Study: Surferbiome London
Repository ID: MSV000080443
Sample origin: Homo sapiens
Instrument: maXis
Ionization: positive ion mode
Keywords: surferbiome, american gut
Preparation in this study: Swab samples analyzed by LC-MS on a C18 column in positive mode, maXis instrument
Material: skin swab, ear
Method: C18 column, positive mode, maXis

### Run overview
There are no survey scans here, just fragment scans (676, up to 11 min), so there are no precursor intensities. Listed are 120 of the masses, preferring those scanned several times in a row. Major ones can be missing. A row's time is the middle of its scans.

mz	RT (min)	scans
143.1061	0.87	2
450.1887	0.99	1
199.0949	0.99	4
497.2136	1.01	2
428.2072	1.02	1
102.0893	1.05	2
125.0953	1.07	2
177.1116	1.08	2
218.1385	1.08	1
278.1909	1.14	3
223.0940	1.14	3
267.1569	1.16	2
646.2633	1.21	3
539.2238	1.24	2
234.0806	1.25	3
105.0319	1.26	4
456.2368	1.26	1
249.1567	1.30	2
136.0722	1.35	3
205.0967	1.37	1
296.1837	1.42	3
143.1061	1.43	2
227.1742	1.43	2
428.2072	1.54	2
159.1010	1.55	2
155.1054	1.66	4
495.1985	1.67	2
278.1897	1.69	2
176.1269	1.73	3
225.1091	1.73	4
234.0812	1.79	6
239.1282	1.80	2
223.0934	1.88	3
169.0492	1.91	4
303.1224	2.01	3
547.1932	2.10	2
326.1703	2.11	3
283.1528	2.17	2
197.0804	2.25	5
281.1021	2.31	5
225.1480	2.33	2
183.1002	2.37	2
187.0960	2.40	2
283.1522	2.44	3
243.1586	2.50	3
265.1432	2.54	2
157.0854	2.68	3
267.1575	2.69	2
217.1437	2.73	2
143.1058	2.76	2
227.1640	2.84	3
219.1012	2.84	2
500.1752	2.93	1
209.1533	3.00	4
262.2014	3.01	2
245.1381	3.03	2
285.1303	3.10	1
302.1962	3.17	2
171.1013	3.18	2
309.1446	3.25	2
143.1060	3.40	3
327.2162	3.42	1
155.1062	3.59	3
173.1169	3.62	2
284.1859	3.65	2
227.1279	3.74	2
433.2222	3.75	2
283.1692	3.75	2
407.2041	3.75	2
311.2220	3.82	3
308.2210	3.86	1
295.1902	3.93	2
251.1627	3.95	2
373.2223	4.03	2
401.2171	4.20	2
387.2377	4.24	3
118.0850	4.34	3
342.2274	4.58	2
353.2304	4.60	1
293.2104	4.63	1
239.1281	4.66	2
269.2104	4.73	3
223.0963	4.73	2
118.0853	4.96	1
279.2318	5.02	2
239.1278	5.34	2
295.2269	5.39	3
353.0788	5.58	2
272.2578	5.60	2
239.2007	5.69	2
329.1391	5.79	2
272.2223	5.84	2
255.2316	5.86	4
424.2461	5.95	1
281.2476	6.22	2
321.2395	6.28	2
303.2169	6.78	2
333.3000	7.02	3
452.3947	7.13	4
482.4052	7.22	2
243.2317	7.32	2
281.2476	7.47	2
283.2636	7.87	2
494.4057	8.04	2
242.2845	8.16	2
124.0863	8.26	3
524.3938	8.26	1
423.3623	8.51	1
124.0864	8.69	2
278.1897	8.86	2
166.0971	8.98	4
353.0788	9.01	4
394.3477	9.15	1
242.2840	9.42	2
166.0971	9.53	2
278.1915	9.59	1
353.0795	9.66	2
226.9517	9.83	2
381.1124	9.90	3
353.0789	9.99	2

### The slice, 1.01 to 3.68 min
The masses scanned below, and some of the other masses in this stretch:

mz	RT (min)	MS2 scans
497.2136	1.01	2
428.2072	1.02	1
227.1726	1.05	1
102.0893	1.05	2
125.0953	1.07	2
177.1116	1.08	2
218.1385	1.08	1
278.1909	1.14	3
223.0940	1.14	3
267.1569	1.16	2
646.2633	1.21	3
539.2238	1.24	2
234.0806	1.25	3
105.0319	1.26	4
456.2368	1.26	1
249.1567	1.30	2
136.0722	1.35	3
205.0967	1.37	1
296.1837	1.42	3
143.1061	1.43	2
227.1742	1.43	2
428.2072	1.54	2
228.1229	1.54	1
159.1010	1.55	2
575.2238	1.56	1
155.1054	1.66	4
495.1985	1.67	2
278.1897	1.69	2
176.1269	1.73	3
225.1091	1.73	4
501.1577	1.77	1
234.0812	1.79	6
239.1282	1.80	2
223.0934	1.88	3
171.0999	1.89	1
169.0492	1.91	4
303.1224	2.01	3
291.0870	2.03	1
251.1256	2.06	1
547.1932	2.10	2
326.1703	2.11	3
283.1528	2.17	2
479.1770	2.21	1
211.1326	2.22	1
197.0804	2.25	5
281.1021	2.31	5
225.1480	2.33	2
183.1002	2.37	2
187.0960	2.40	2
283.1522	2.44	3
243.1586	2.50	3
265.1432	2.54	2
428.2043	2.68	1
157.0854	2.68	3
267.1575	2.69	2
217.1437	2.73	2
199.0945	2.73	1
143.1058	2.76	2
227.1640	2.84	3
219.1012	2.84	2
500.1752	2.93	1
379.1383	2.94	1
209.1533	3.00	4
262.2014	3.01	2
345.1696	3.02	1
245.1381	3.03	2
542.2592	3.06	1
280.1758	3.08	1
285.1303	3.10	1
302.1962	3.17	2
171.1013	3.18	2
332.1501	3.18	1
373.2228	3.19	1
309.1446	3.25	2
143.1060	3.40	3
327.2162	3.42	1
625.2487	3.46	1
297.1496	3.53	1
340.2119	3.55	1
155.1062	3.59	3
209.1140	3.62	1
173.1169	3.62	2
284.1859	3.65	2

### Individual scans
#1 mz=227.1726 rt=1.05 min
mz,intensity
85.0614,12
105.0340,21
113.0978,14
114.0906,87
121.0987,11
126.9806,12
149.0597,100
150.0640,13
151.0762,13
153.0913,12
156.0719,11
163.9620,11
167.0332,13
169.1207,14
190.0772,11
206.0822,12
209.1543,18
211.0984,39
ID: The ion at 114.0906 would be the monomer if this is a proton-bound dimer. No formula scored well. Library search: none.

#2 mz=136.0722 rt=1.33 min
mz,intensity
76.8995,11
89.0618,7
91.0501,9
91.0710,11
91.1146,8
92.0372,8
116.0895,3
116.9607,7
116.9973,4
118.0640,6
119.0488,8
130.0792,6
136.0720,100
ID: Precursor loses CH3NO to 91.0501. No formula scored well. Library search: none.

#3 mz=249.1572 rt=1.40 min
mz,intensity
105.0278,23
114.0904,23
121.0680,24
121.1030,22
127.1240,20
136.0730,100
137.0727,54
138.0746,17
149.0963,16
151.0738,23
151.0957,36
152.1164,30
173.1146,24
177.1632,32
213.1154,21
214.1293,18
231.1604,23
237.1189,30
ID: Best ion formula, uncertain: C12H22N2NaO2+. Another ion of the same compound would help confirm this.

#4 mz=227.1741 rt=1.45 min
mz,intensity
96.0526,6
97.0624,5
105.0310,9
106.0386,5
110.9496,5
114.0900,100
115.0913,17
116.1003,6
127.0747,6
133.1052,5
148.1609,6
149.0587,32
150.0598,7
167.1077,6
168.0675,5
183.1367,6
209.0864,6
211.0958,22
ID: Best ion formula, uncertain: C12H23N2O2+. This scan alone may not settle the call. Confidence 0.88.
Peak assignments:
183.1367 = C11H19O2+ (CH4N2 lost)
127.0747 = C7H11O2+ (C5H12N2 lost)
114.0900 = C6H12NO+ (C6H11NO lost)

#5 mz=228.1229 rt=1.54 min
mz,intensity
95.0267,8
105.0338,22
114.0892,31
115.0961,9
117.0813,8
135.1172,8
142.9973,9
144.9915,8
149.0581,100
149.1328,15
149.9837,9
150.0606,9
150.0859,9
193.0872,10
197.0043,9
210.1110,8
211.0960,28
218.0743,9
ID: Best ion formula, uncertain: C11H18NO4+. Confidence 0.84.
Peak assignments:
211.0960 = C11H15O4+ (NH3 lost)
210.1110 = C11H16NO3+ (H2O lost)
149.0581 = C9H9O2+
135.1172 = C10H15+ (CH3NO4 lost)
105.0338 = C7H5O+

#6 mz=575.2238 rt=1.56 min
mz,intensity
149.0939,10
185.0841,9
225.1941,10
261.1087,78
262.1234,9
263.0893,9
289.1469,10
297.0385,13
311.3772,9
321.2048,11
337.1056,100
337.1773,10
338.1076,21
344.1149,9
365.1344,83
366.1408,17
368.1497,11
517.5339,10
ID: Best ion formula, uncertain: C31H36NaO9+. This scan alone may not settle the call. Confidence 0.61.
Peak assignments:
366.1408 = C20H23NaO5+•
365.1344 = C20H22NaO5+
337.1056 = C20H17O5+
321.2048 = C19H29O4+
297.0385 = C16H9O6+
261.1087 = C13H18NaO4+
149.0939 = C8H14NaO+

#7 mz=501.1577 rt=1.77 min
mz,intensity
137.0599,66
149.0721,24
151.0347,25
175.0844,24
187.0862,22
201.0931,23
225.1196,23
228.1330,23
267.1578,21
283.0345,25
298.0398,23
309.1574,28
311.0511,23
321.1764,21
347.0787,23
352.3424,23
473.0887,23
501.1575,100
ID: Fragments with one fitting formula: 137.0599 C8H9O2+. No formula scored well. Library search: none.

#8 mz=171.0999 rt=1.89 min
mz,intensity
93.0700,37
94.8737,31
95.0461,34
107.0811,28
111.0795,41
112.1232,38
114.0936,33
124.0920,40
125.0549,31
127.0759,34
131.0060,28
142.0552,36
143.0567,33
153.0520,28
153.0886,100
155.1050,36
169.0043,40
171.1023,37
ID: Precursor loses H2O to 153.0886. Fragments with one fitting formula: 93.0700 C7H9+. No formula scored well. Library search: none.

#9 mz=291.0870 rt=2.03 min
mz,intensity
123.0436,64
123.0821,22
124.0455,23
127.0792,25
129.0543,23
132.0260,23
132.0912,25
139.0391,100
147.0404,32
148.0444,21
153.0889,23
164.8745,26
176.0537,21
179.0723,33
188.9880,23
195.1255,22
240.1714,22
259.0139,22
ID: Tentatively epicatechin, Oc1cc(O)c2c(c1)OC(c1ccc(O)c(O)c1)C(O)C2 or a related isomer (C15H14O6, [M+H]+). Some main peaks are unassigned, so the spectrum may be mixed.

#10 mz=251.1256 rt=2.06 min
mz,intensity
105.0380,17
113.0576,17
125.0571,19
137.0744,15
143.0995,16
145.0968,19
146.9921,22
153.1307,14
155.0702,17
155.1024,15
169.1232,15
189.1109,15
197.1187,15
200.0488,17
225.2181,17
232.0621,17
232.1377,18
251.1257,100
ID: Fragments with one fitting formula: 155.0702 C8H11O3+. No formula scored well. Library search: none.

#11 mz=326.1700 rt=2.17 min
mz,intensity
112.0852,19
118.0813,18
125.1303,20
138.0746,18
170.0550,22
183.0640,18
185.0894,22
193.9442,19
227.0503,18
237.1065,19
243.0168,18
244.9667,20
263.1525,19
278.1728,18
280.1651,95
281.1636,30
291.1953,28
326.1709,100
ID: Fragments with one fitting formula: 170.0550 C6H8N3O3+. No formula scored well. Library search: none.

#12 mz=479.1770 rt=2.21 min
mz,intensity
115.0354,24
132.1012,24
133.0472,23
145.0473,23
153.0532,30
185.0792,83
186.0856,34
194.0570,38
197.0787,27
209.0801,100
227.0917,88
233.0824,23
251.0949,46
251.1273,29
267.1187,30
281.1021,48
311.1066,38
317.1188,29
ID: Tentatively Kelampayoside A, COc1cc(OC2OC(COC3OCC(O)(CO)C3O)C(O)C(O)C2O)cc(OC)c1OC or a related isomer (C20H30O13, [M+H]+).

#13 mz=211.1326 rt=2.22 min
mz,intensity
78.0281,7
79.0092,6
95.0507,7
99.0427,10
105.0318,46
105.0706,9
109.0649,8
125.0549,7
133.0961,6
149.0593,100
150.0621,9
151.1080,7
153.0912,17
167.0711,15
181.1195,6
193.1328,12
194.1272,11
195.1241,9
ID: Best ion formula, uncertain: C12H19O3+. Confidence 0.88.
Peak assignments:
153.0912 = C9H13O2+ (C3H6O lost)
149.0593 = C9H9O2+
109.0649 = C7H9O+ (C5H10O2 lost)
99.0427 = C5H7O2+ (C7H12O lost)

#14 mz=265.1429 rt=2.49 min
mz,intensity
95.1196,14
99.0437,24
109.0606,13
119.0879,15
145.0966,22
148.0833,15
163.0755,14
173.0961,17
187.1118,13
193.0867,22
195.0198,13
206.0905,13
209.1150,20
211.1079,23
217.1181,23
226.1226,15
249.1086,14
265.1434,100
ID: Best ion formula, uncertain: C15H21O4+. Some main peaks are unassigned, so the spectrum may be mixed.

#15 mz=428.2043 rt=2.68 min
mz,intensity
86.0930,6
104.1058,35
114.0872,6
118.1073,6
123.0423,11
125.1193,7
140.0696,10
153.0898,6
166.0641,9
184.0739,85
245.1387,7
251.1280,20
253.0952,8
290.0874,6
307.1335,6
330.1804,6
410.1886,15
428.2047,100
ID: A weak lead: LPC 9:1;O2, C17H34NO9P, [M+H]+. Confidence 0.64.
Peak assignments:
428.2047 = C17H35NO9P+ (precursor)
330.1804 = C16H29NO4P+
251.1280 = C14H19O4+
245.1387 = C12H21O5+ (C5H14NO4P lost)
166.0641 = C12H8N+
153.0898 = C9H13O2+
140.0696 = C7H10NO2+
104.1058 = C5H14NO+

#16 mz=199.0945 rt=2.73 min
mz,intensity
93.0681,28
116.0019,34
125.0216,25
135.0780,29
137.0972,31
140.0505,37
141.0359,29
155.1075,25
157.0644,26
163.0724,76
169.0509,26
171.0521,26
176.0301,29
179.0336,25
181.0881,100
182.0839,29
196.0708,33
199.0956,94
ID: Precursor loses 2 H2O to 163.0724, CH2O2 + H2O to 135.0780. No formula scored well. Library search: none.

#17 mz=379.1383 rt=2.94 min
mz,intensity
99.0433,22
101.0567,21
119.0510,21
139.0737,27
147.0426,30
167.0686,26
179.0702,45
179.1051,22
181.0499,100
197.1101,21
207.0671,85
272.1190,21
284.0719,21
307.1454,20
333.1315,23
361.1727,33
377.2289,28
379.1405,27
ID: [M+H]+ of C19H22O8; best candidate, uncertain: Hypothemycin, COc1cc(O)c2c(c1)C1OC1CC(O)C(O)C(=O)C=CCC(C)OC2=O.

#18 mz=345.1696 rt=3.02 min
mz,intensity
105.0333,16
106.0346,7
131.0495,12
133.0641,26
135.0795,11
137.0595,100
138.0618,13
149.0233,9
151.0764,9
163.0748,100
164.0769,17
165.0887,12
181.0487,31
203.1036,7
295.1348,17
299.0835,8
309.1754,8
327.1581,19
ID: [M+H-H2O]+ of C20H26O6; best candidate, uncertain: Secoisolariciresinol, COc1cc(CC(CO)C(CO)Cc2ccc(O)c(OC)c2)ccc1O. Confidence 0.57. Class: Dibenzylbutane lignans.
Structure candidates, most likely first:
Secoisolariciresinol, COc1cc(CC(CO)C(CO)Cc2ccc(O)c(OC)c2)ccc1O as [M+H-H2O]+: 0.57
3,4-Divanillyltetrahydrofuran, COc1cc(CC2COCC2Cc2ccc(O)c(OC)c2)ccc1O as [M+H]+: 0.20
something else: 0.23
Peak assignments:
327.1581 = C20H23O4+ (H2O lost)
181.0487 = C9H9O4+ (C11H16O lost)
163.0748 = C10H11O2+ (C10H14O3 lost)
149.0233 = C8H5O3+ (C12H20O2 lost)
137.0595 = C8H9O2+
135.0795 = C9H11O+
133.0641 = C9H9O+
131.0495 = C9H7O+
105.0333 = C7H5O+

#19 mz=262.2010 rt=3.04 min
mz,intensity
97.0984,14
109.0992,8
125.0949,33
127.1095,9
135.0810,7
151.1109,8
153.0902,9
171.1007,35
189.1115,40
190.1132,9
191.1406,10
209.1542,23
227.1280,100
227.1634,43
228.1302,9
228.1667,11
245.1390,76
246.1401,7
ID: Best ion formula, uncertain: C13H28NO4+. This scan alone may not settle the call. Some main peaks are unassigned, so the spectrum may be mixed.

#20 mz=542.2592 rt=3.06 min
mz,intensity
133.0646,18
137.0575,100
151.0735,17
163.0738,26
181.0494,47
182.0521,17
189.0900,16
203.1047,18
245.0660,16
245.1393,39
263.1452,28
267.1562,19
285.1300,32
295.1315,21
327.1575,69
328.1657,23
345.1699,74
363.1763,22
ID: Ion formula C26H40NO11+; adduct and structure open. Confidence 0.92.
Peak assignments:
345.1699 = C20H25O5+ (C6H15NO6 lost)
328.1657 = C20H24O4+•
295.1315 = C19H19O3+
245.1393 = C15H19NO2+•
245.0660 = C10H13O7+
203.1047 = C13H15O2+
189.0900 = C12H13O2+
181.0494 = C9H9O4+
163.0738 = C10H11O2+
133.0646 = C9H9O+

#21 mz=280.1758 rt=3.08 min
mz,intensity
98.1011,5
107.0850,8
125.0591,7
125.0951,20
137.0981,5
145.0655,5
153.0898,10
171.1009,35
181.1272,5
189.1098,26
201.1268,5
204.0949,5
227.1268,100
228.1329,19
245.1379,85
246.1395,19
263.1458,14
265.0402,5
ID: A weak lead: MG 9:1;O2, C12H22O6, [M+NH4]+. Confidence 0.53.
Peak assignments:
245.1379 = C12H21O5+ (H2O + NH3 lost)
227.1268 = C12H19O4+ (2 H2O + NH3 lost)
171.1009 = C9H15O3+
153.0898 = C9H13O2+
125.0951 = C8H13O+
125.0591 = C7H9O2+
107.0850 = C8H11+

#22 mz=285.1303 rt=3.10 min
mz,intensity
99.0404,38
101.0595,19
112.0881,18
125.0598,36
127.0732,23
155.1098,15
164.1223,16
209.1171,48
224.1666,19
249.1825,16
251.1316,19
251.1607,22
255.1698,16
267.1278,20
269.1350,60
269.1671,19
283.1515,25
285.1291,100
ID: Elutes with scan 21, and the two masses fit one molecule, C12H22O6, as [M+NH4]+ there and [M+Na]+ here. So this ion is probably C12H22NaO6+.

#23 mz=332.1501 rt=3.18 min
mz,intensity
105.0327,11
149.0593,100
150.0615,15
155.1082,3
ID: [M+NH4]+ of C18H18O5; probably Diethylene glycol dibenzoate, O=C(OCCOCCOC(=O)c1ccccc1)c1ccccc1 or a near isomer. Confidence 0.85. Class: Benzene and substituted derivatives.
Structure candidates for C18H18O5 [M+NH4]+, most likely first:
Diethylene glycol dibenzoate, O=C(OCCOCCOC(=O)c1ccccc1)c1ccccc1: 0.47
something else: 0.53
Peak assignments:
149.0593 = C9H9O2+ (C9H13NO3 lost)
105.0327 = C7H5O+

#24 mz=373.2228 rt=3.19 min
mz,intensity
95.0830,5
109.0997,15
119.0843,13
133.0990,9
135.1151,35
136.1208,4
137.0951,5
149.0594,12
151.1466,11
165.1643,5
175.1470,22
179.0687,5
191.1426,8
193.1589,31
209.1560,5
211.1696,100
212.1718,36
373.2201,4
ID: Tentatively CC1=C(CCC(C)OC2OC(CO)C(O)C(O)C2O)C(C)(C)CC(=O)C1 or a related isomer (C19H32O7, [M+H]+). Confidence 0.54. Class: Fatty Acyls.
Peak assignments:
373.2201 = C19H33O7+ (precursor)
211.1696 = C13H23O2+ (C6H10O5 lost)
193.1589 = C13H21O+ (C6H12O6 lost)
191.1426 = C13H19O+ (C6H14O6 lost)
179.0687 = C10H11O3+
175.1470 = C13H19+ (C6H14O7 lost)
151.1466 = C11H19+
149.0594 = C9H9O2+
137.0951 = C9H13O+
119.0843 = C9H11+
109.0997 = C8H13+

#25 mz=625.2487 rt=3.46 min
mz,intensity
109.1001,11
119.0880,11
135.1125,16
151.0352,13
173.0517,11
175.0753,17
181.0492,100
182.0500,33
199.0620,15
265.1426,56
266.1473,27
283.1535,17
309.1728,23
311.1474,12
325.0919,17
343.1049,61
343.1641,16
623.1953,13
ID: Best ion formula, uncertain: C30H41O14+. This scan alone may not settle the call.

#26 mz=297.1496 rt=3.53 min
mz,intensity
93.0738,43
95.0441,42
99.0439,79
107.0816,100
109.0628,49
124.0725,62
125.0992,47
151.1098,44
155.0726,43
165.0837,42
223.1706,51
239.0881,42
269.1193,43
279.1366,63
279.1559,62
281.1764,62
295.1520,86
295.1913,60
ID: Ion formula C19H21O3+; adduct and structure open. This scan alone may not settle the call. Some main peaks are unassigned, so the spectrum may be mixed.

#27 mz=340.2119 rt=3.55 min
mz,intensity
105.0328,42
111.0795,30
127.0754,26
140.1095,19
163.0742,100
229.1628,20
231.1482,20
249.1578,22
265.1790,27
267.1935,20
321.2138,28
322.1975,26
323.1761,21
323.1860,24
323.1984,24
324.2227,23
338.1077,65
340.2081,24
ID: Best ion formula, uncertain: C18H30NO5+.

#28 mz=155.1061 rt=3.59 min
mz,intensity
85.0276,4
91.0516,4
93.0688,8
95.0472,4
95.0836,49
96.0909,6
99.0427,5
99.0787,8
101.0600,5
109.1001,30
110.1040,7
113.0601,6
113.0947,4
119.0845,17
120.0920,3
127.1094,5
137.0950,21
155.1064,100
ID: Likely formula C9H14O2 ([M+H]+, ion C9H15O2+). Confidence 0.96. Class: Lactones.
Structure candidates for C9H14O2 [M+H]+, most likely first:
Octahydrocoumarin, trans-(-)-, O=C1CCC2CCCCC2O1: 0.33
5-pent-1-enyloxolan-2-one, CCCC=CC1CCC(=O)O1: 0.18
5-(3-methylbut-1-enyl)oxolan-2-one, CC(C)C=CC1CCC(=O)O1: 0.05
5-(2,2-dimethylcyclopropyl)oxolan-2-one, CC1(C)CC1C1CCC(=O)O1: 0.03
something else: 0.41
Peak assignments:
155.1064 = C9H15O2+ (precursor)
137.0950 = C9H13O+ (H2O lost)
119.0845 = C9H11+ (2 H2O lost)
113.0947 = C7H13O+ (C2H2O lost)
113.0601 = C6H9O2+ (C3H6 lost)
109.1001 = C8H13+ (CH2O2 lost)
101.0600 = C5H9O2+ (C4H6 lost)
99.0427 = C5H7O2+ (C4H8 lost)
93.0688 = C7H9+ (C2H6O2 lost)
85.0276 = C4H5O2+ (C5H10 lost)

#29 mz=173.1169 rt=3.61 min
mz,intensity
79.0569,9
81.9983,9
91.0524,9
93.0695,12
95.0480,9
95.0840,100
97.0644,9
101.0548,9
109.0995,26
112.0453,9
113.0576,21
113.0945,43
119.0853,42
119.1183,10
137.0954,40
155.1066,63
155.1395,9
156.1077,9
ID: Best ion formula, uncertain: C9H17O3+. This scan alone may not settle the call. Some main peaks are unassigned, so the spectrum may be mixed.

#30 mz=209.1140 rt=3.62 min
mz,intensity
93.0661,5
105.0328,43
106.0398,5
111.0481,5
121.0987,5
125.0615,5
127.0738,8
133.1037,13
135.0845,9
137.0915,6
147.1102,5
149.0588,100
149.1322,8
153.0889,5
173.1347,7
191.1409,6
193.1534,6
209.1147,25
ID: Best ion formula, uncertain: C10H18NaO3+. Another ion of the same compound would help confirm this. Some main peaks are unassigned, so the spectrum may be mixed.

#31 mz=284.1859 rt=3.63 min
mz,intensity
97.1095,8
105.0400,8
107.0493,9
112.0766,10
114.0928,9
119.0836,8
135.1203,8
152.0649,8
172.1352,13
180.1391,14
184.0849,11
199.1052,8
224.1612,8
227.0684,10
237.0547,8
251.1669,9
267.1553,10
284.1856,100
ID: Best ion formula, uncertain: C15H26NO4+.

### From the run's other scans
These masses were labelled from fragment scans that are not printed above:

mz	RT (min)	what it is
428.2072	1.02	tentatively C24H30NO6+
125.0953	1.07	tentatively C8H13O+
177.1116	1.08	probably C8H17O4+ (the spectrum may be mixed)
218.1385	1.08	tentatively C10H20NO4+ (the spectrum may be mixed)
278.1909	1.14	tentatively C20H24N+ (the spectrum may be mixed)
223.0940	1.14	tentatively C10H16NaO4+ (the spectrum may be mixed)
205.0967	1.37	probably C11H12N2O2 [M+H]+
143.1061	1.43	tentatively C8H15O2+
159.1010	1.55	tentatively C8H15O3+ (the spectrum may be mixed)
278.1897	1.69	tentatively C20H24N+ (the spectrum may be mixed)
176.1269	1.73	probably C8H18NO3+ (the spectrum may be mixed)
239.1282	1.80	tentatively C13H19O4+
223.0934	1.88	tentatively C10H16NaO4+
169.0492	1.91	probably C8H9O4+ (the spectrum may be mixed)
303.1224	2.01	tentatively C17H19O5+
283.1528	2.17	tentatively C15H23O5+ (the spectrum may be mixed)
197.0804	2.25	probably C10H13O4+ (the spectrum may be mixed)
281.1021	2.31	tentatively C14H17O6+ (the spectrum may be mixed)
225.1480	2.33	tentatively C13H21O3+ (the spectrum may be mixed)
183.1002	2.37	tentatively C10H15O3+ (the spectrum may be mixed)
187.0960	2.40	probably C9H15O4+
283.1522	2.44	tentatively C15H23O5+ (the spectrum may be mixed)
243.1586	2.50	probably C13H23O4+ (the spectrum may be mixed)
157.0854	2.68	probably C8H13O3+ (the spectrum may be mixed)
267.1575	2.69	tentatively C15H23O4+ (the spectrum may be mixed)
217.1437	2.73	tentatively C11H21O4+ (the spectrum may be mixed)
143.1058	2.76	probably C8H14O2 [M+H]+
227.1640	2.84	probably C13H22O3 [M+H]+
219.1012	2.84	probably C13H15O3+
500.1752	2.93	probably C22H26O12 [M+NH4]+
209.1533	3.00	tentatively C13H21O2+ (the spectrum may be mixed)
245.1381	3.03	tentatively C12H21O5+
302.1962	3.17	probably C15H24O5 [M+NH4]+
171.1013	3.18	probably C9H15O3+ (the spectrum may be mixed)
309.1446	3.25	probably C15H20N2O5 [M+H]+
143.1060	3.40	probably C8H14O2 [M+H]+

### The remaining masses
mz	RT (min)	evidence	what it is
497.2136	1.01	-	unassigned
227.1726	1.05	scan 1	unassigned
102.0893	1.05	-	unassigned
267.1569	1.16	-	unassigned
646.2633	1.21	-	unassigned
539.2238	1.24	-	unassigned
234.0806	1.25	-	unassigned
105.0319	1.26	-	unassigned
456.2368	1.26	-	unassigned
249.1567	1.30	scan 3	tentatively C12H22N2NaO2+
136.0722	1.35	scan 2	unassigned
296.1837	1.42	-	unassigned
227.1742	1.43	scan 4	tentatively C12H23N2O2+
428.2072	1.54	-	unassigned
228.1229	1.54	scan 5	tentatively C11H18NO4+
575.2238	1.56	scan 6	tentatively C31H36NaO9+
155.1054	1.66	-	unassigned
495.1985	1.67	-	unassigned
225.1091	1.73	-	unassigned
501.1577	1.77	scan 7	unassigned
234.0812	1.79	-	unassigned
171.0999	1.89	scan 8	unassigned
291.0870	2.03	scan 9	tentatively epicatechin or an isomer, C15H14O6 [M+H]+ (the spectrum may be mixed)
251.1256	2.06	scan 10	unassigned
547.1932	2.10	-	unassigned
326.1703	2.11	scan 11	unassigned
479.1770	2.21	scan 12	tentatively Kelampayoside A or an isomer, C20H30O13 [M+H]+
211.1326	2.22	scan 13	tentatively C12H19O3+
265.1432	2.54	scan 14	tentatively C15H21O4+ (the spectrum may be mixed)
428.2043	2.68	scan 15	tentatively LPC 9:1;O2, C17H34NO9P [M+H]+
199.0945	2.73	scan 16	unassigned
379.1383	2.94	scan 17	tentatively Hypothemycin, C19H22O8 [M+H]+
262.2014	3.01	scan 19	tentatively C13H28NO4+ (the spectrum may be mixed)
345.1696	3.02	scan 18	tentatively Secoisolariciresinol, C20H26O6 [M+H-H2O]+
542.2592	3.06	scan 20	C26H40NO11+
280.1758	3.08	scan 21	tentatively MG 9:1;O2, C12H22O6 [M+NH4]+
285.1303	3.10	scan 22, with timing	probably [M+Na]+ of the molecule that gives 280.1758 (tentatively MG 9:1;O2)
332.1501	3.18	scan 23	likely Diethylene glycol dibenzoate or an isomer, C18H18O5 [M+NH4]+, usually a lab contaminant
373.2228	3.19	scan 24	tentatively CC1=C(CCC(C)OC2OC(CO)C(O)C(O)C2O)C(C)(C)CC(=O)C1 or an isomer, C19H32O7 [M+H]+
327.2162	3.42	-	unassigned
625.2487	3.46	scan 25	tentatively C30H41O14+
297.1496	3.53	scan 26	probably C19H21O3+ (the spectrum may be mixed)
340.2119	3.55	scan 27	tentatively C18H30NO5+
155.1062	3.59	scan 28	probably C9H14O2 [M+H]+
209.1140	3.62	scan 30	tentatively C10H18NaO3+ (the spectrum may be mixed)
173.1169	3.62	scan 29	tentatively C9H17O3+ (the spectrum may be mixed)
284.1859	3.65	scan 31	tentatively C15H26NO4+

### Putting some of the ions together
- At 3.08 min, 2 masses probably come from one molecule, tentatively MG 9:1;O2 (C12H22O6): 280.1758 [M+NH4]+ and 285.1303 [M+Na]+.